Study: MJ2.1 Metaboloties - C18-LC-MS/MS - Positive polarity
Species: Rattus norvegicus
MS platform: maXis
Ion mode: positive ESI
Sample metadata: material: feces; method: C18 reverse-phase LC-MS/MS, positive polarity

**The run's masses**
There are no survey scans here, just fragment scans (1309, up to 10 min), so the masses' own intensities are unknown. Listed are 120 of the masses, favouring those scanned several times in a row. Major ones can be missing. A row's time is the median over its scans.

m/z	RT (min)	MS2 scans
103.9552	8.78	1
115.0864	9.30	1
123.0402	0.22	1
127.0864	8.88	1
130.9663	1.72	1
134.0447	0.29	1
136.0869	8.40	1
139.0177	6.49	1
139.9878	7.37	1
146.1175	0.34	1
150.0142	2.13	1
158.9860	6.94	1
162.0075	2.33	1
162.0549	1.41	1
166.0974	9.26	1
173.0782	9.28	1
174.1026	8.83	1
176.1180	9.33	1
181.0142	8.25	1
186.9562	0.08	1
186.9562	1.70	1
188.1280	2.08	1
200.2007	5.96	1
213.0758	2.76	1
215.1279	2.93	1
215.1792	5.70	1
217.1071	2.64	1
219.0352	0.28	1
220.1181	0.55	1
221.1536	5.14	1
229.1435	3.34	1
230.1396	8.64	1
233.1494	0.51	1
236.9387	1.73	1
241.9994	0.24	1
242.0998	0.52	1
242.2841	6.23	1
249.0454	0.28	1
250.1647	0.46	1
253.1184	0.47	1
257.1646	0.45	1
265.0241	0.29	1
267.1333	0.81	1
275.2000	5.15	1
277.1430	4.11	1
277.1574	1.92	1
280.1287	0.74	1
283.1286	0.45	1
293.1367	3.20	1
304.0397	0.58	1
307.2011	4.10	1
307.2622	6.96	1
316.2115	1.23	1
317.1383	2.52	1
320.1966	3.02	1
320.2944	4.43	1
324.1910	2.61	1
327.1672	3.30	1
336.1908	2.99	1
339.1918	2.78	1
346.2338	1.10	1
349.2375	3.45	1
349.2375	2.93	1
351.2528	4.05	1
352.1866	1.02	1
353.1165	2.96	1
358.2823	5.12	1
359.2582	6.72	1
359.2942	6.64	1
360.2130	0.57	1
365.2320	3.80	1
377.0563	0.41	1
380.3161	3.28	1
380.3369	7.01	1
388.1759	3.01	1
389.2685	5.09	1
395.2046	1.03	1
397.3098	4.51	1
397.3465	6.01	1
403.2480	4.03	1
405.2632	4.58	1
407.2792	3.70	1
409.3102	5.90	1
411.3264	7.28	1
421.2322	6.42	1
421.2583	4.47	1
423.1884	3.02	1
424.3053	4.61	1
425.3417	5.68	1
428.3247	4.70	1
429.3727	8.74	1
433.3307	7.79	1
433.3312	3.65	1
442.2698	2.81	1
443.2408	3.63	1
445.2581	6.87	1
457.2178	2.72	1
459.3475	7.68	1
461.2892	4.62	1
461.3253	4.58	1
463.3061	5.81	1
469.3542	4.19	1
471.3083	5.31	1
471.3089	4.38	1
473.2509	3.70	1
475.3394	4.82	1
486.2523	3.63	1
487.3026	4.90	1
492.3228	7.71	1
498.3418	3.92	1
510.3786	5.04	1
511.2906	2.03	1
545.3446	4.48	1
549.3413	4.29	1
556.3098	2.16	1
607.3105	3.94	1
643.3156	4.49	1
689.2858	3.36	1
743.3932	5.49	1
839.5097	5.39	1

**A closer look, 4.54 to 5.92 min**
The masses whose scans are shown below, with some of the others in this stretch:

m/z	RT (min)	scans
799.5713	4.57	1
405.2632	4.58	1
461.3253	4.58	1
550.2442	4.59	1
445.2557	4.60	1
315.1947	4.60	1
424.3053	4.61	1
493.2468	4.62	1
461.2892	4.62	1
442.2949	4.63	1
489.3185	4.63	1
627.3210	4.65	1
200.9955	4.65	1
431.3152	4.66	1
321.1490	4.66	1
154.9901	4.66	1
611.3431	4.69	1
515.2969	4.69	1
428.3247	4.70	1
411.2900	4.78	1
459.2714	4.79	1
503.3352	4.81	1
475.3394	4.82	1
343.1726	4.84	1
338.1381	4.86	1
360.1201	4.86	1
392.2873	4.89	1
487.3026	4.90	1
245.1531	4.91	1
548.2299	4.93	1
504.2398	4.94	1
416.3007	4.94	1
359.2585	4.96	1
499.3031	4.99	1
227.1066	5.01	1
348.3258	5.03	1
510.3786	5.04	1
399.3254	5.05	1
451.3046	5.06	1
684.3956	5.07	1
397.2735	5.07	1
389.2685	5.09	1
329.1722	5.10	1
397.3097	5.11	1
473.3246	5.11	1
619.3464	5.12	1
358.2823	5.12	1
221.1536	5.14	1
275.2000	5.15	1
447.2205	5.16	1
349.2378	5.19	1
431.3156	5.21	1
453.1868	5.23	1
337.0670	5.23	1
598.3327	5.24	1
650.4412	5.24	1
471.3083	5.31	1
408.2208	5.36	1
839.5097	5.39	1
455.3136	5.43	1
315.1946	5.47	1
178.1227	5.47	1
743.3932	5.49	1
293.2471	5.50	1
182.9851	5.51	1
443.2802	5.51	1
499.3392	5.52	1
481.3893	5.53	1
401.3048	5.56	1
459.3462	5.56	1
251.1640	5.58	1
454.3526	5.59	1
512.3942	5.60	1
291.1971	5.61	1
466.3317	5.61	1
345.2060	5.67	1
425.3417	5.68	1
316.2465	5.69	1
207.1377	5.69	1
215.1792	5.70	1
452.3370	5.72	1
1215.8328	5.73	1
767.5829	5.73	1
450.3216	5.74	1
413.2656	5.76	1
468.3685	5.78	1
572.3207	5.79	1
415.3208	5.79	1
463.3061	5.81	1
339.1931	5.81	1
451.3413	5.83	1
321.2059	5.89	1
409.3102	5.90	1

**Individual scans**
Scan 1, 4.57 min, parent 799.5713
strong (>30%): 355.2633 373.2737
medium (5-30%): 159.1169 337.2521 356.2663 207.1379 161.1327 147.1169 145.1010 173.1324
Low-mass fragments fit 173.1324 C13H17+, 161.1327 C12H17+, 159.1169 C12H15+, 147.1169 C11H15+, 145.1010 C11H13+.

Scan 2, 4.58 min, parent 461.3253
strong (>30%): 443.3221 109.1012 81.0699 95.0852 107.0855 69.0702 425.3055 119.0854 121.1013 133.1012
Best ion formula, uncertain: C28H45O5+.

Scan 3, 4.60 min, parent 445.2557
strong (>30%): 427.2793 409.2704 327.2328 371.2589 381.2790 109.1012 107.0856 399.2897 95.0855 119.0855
Low-mass fragments fit 119.0855 C9H11+, 109.1012 C8H13+, 107.0856 C8H11+, 95.0855 C7H11+.

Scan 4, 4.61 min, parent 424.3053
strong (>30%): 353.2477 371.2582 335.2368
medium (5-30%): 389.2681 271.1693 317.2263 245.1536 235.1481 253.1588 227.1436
Assigned product ions: 389.2681 C24H37O4+, 371.2582 C24H35O3+, 353.2477 C24H33O2+, 335.2368 C24H31O+. Tentatively 7-Ketodeoxycholic acid, CC(CCC(=O)O)C1CCC2C3C(=O)CC4CC(O)CCC4(C)C3CC(O)C12C (C24H38O5, [M+NH4]+).
Ranked candidates for C24H38O5 [M+NH4]+:
- 7-Ketodeoxycholic acid, CC(CCC(=O)O)C1CCC2C3C(=O)CC4CC(O)CCC4(C)C3CC(O)C12C, p=0.66
- something else, p=0.34

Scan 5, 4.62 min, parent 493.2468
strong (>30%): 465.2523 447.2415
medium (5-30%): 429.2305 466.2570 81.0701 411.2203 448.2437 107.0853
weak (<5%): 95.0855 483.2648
Tentative formulas, best first: C23H41O9S+ 0.18; C32H33N2O3+ 0.10. Precursor loses CO to 465.2523, CH2O2 to 447.2415, CH2O2 + H2O to 429.2305. Low-mass fragments fit 107.0853 C8H11+, 81.0701 C6H9+.

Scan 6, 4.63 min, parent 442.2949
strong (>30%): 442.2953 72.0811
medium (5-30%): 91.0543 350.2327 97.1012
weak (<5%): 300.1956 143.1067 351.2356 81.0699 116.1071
Best ion formula, uncertain: C27H40NO4+.
Ranked candidates for C27H40NO4 [M]+:
- CC(C)(CC(C)(C)c1ccc(OCCOCC[N+](C)(C)Cc2ccccc2)cc1)C(=O)O (in silico), p=0.12
- something else, p=0.88

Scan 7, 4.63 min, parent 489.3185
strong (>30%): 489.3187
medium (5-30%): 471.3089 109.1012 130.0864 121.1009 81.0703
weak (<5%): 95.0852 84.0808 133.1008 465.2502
Precursor loses H2O to 471.3089. Low-mass fragments fit 130.0864 C6H12NO2+, 121.1009 C9H13+, 109.1012 C8H13+, 95.0852 C7H11+, 81.0703 C6H9+.

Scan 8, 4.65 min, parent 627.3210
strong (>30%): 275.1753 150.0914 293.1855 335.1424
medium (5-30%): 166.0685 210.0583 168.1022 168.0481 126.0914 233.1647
Best ion formula, uncertain: C33H47N4O6S+.

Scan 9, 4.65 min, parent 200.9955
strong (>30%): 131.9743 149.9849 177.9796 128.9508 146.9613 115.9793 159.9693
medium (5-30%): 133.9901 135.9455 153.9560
Reads as inorganic or metal-containing ion.

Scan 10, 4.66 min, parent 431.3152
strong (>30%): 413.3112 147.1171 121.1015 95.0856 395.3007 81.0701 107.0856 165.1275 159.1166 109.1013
Assigned product ions: 147.1171 C11H15+, 121.1015 C9H13+, 95.0856 C7H11+. Ion formula C27H43O4+; adduct and structure open.

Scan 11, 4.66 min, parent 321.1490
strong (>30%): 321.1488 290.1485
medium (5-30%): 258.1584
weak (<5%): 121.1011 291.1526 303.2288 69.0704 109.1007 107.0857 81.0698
Low-mass fragments fit 121.1011 C9H13+, 109.1007 C8H13+, 107.0857 C8H11+, 81.0698 C6H9+, 69.0704 C5H9+.

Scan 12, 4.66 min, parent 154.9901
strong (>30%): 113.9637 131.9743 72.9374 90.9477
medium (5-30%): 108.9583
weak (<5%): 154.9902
Reads as inorganic or metal-containing ion.

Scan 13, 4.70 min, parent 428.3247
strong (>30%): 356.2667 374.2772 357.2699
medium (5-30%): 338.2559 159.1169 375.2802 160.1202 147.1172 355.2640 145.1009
Low-mass fragments fit 159.1169 C12H15+, 147.1172 C11H15+, 145.1009 C11H13+.

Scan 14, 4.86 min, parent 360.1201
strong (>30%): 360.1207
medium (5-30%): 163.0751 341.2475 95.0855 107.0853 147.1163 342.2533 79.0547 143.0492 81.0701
Ion formula C20H19NNaO4+; adduct and structure open. A better scan would help confirm this.
Ranked candidates for C20H19NO4 [M+Na]+:
- satigrel, COc1ccc(C(=C(C#N)CCC(=O)O)c2ccc(OC)cc2)cc1, p=0.11
- something else, p=0.89

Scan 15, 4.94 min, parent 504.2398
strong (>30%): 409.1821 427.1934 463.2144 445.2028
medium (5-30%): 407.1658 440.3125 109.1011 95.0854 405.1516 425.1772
Tentative formulas, best first: C18H38N3O13+ 0.19. Low-mass fragments fit 109.1011 C8H13+, 95.0854 C7H11+.

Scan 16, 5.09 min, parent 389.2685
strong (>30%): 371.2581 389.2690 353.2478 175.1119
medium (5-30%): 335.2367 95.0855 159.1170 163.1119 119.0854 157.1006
Fragments: 371.2581 C24H35O3+, 353.2478 C24H33O2+, 335.2367 C24H31O+, 175.1119 C12H15O+, 159.1170 C12H15+, 95.0855 C7H11+. Ion formula C24H37O4+; adduct and structure open.
Ranked candidates:
- 9(11),(5beta)-Cholenic acid-3alpha-ol-12-one, CC(CCC(=O)O)C1CCC2C3CCC4CC(O)CCC4(C)C3=CC(=O)C12C as [M+H]+, p=0.06
- 3beta,7alpha,12alpha-Trihydroxychol-5-en-24-oic Acid, CC(CCC(=O)O)C1CCC2C3C(O)C=C4CC(O)CCC4(C)C3CC(O)C12C as [M+H-H2O]+, p=0.05
- something else, p=0.89

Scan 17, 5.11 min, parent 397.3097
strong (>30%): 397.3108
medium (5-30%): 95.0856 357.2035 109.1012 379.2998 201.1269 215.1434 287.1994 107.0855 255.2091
Assigned ions: 109.1012 C8H13+, 95.0856 C7H11+. Ion formula C27H41O2+; adduct and structure open.

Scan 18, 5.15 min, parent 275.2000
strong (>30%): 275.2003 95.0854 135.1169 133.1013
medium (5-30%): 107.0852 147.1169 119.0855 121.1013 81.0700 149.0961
Low-mass fragments fit 147.1169 C11H15+, 135.1169 C10H15+, 133.1013 C10H13+, 107.0852 C8H11+, 95.0854 C7H11+.

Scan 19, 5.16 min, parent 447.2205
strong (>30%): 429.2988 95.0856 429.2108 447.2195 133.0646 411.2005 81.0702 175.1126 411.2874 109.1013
Precursor loses H2O to 429.2108, 2 H2O to 411.2005. Low-mass fragments fit 109.1013 C8H13+, 95.0856 C7H11+, 81.0702 C6H9+.

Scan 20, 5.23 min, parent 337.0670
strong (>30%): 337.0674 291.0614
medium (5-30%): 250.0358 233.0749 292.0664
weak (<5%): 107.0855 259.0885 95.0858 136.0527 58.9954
Tentative formulas, best first: C15H17N2O3S2+ 0.89. If right, neutral C15H16N2O3S2, [M+H]+. Precursor loses CH2O2 to 291.0614. Low-mass fragments fit 107.0855 C8H11+, 95.0858 C7H11+.

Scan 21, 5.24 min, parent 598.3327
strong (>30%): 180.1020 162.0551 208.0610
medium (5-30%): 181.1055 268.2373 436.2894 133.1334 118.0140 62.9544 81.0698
Tentative formulas, best first: C29H48N3O10+ 0.11. Low-mass fragments fit 133.1334 C6H17N2O+, 81.0698 C6H9+.

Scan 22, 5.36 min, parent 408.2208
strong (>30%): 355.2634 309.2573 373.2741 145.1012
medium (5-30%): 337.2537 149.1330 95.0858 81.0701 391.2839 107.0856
Low-mass fragments fit 149.1330 C11H17+, 145.1012 C11H13+, 107.0856 C8H11+, 95.0858 C7H11+, 81.0701 C6H9+.

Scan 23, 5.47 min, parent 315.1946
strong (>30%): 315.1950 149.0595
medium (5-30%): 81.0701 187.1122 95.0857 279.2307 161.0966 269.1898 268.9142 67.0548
Ion formula C20H27O3+; adduct and structure open.

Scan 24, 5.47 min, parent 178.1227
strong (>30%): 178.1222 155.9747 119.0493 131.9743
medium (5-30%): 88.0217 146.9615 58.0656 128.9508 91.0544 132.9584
Fragments: 119.0493 C8H7O+, 91.0544 C7H7+, 58.0656 C3H8N+. Ion formula C11H16NO+; adduct and structure open.

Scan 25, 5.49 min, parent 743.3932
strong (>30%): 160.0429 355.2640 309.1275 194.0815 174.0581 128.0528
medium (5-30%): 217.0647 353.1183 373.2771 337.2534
Unassigned.

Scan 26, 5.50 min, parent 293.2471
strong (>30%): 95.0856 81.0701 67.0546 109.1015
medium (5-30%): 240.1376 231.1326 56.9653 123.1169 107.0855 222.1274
A weak lead: FA 18:3 methyl ester, C19H32O2, [M+H]+.

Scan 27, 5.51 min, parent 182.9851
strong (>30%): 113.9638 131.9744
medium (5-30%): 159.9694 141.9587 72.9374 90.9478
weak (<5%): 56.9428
Reads as inorganic or metal-containing ion.

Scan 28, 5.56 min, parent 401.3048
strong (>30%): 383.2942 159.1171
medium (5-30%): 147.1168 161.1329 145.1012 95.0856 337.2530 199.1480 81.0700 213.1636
Ion formula C26H41O3+; adduct and structure open.

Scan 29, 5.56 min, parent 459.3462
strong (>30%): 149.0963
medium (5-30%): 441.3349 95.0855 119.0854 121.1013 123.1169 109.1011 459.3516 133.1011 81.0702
Best ion formula, uncertain: C29H47O4+.

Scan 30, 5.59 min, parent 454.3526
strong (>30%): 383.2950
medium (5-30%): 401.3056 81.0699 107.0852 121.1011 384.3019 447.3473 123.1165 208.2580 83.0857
Fragment formulas: 401.3056 C26H41O3+, 383.2950 C26H39O2+, 107.0852 C8H11+, 81.0699 C6H9+. Ion C26H48NO5+, likely [M+NH4]+ of C26H44O5; structure open.
Ranked candidates for C26H44O5 [M+NH4]+:
- CCC1C(O)C2C(CC(O)C3(C)C(C(C)CCC(=O)O)CCC23)C2(C)CCC(O)CC12, p=0.13
- CCC1C(O)C2C(CCC3(C)C2CC(O)C3C(C)CCC(=O)O)C2(C)CCC(O)CC12, p=0.13
- CCOC(=O)CCC(C)C1CCC2C3C(O)CC4CC(O)CCC4(C)C3CC(O)C12C, p=0.08
- CC(CC(C)C1CCC2C3C(O)C(C)C4CC(O)CCC4(C)C3CC(O)C12C)C(=O)O, p=0.06
- CCC1C(O)C2C3CCC(C(C)CC(C)C(=O)O)C3C(O)CC2C2(C)CCC(O)CC12, p=0.04
- something else, p=0.56

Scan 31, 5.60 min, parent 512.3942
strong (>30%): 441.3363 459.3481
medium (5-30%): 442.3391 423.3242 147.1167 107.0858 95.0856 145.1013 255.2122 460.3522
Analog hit: trihydroxycholestanoic acid | CC(CCCC(C)C1CCC2C3C(O)CC4CC(O)CCC4(C)C3CC(O)C12C)C(=O)O | [M+NH4]+ | delta +44.0262 | +C2H4O. Formula C29H50O6, [M+NH4]+. Treat the relationship as a lead only.

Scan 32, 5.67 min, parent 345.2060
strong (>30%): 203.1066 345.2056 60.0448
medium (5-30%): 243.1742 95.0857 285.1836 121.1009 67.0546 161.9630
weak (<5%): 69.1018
Ion formula C21H29O4+; adduct and structure open.
Ranked candidates for C21H28O4 [M+H]+:
- COC(=O)C1(C)CCCC2(C)c3cc(O)c(C(C)C)cc3C(=O)CC12, p=0.11
- Methyl 15-hydroxy-7-oxodehydroabietate, COC(=O)C1(C)CCCC2(C)c3ccc(C(C)(C)O)cc3C(=O)CC12, p=0.10
- something else, p=0.79

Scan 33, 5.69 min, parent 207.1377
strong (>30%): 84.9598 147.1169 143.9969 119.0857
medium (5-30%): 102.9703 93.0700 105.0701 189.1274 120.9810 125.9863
Ion formula C13H19O2+; adduct and structure open.

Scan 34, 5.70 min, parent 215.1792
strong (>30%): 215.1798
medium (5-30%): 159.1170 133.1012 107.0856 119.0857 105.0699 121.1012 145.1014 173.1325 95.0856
Assigned ions: 159.1170 C12H15+, 133.1012 C10H13+. Ion formula C16H23+; adduct and structure open.

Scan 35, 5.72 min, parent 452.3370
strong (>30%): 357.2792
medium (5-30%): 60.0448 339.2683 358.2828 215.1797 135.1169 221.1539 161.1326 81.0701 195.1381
Peaks explained: 357.2792 C24H37O2+, 339.2683 C24H35O+, 215.1797 C16H23+. Ion formula C26H46NO5+; adduct and structure open. Likely class: Steroids and steroid derivatives.

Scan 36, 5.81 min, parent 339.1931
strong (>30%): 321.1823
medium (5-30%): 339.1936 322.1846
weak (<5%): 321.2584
Ion C20H28NaO3+, likely [M+Na]+ of C20H28O3; structure open.
Ranked candidates for C20H28O3 [M+Na]+:
- CC(C)(O)c1ccc2c(c1)CCC1C(C)(C(=O)O)CCCC21C, p=0.46
- CC(C)c1ccc2c(c1)C(O)CC1C(C)(C(=O)O)CCCC21C, p=0.10
- something else, p=0.44

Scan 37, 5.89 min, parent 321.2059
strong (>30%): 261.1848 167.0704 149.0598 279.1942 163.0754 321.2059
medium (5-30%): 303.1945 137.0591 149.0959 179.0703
Assigned ions: 261.1848 C17H25O2+, 167.0704 C9H11O3+. Ion formula C19H29O4+; adduct and structure open.

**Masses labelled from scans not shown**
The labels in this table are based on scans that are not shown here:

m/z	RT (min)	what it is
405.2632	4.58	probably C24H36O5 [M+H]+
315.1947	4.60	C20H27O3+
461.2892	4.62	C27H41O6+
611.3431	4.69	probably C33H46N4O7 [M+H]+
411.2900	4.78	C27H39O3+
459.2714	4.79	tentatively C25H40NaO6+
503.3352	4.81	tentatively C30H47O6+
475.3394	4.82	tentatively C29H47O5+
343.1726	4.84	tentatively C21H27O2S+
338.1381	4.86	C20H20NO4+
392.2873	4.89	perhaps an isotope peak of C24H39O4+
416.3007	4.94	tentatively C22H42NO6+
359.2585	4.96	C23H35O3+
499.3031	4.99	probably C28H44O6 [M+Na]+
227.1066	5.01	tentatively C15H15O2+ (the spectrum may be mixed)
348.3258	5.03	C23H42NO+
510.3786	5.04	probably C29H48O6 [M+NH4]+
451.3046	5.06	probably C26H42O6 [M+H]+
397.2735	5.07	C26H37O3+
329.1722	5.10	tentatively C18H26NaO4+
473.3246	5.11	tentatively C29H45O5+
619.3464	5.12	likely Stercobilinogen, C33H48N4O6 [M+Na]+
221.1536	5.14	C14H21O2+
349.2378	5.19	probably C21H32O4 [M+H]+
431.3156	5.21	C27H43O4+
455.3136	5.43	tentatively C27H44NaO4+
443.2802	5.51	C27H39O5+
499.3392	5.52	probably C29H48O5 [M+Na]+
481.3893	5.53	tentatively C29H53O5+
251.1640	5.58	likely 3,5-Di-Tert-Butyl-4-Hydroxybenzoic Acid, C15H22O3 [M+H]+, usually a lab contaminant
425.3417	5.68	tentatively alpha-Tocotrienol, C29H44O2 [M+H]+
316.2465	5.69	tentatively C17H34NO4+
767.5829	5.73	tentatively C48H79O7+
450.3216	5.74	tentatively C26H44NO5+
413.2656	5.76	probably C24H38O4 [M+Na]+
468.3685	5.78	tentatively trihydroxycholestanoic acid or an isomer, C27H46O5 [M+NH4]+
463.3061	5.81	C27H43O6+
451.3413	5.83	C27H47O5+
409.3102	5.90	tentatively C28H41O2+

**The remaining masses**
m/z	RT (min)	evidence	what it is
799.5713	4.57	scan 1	not assigned
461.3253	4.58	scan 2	tentatively C28H45O5+
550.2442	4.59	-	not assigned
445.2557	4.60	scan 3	not assigned
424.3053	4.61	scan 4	tentatively 7-Ketodeoxycholic acid, C24H38O5 [M+NH4]+
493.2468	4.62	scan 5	not assigned
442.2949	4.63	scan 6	tentatively C27H40NO4+
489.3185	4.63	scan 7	not assigned
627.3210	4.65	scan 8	tentatively C33H47N4O6S+
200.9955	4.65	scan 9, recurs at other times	probably an inorganic or metal-containing ion (perhaps background, or a peak's tail)
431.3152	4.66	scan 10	C27H43O4+
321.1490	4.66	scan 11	not assigned
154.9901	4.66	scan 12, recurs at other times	probably an inorganic or metal-containing ion (perhaps background, or a peak's tail)
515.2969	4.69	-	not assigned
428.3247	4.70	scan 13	not assigned
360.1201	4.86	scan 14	probably C20H19NNaO4+
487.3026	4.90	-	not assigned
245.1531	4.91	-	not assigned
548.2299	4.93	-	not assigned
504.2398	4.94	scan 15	not assigned
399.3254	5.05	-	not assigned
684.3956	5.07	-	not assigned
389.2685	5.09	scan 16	C24H37O4+
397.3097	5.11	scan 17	C27H41O2+
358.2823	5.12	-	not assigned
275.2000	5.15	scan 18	not assigned
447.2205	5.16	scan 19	not assigned
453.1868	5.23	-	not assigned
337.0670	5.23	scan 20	not assigned
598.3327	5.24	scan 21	not assigned
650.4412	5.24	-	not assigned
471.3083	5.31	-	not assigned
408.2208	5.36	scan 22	not assigned
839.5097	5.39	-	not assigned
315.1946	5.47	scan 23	C20H27O3+
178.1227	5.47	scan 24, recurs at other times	probably C11H16NO+ (perhaps background, or a peak's tail)
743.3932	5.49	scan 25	not assigned
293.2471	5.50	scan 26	tentatively FA 18:3 methyl ester, C19H32O2 [M+H]+
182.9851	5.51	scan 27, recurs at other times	probably an inorganic or metal-containing ion (perhaps background, or a peak's tail)
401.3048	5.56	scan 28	C26H41O3+
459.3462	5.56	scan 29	tentatively C29H47O4+
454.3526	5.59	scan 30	probably C26H44O5 [M+NH4]+
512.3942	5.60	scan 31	probably C29H50O6 [M+NH4]+
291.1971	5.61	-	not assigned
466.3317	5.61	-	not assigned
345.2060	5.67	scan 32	C21H29O4+
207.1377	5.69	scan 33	C13H19O2+
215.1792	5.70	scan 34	C16H23+
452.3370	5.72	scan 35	C26H46NO5+
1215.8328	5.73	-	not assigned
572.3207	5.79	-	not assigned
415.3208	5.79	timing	probably [M+H-2H2O]+ of the molecule that gives 468.3685 (tentatively trihydroxycholestanoic acid or an isomer)
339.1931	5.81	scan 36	probably C20H28O3 [M+Na]+
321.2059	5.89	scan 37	C19H29O4+

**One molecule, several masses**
- At 5.78 min, 2 masses probably come from one molecule, tentatively trihydroxycholestanoic acid or an isomer (C27H46O5): 468.3685 [M+NH4]+ and 415.3208 [M+H-2H2O]+.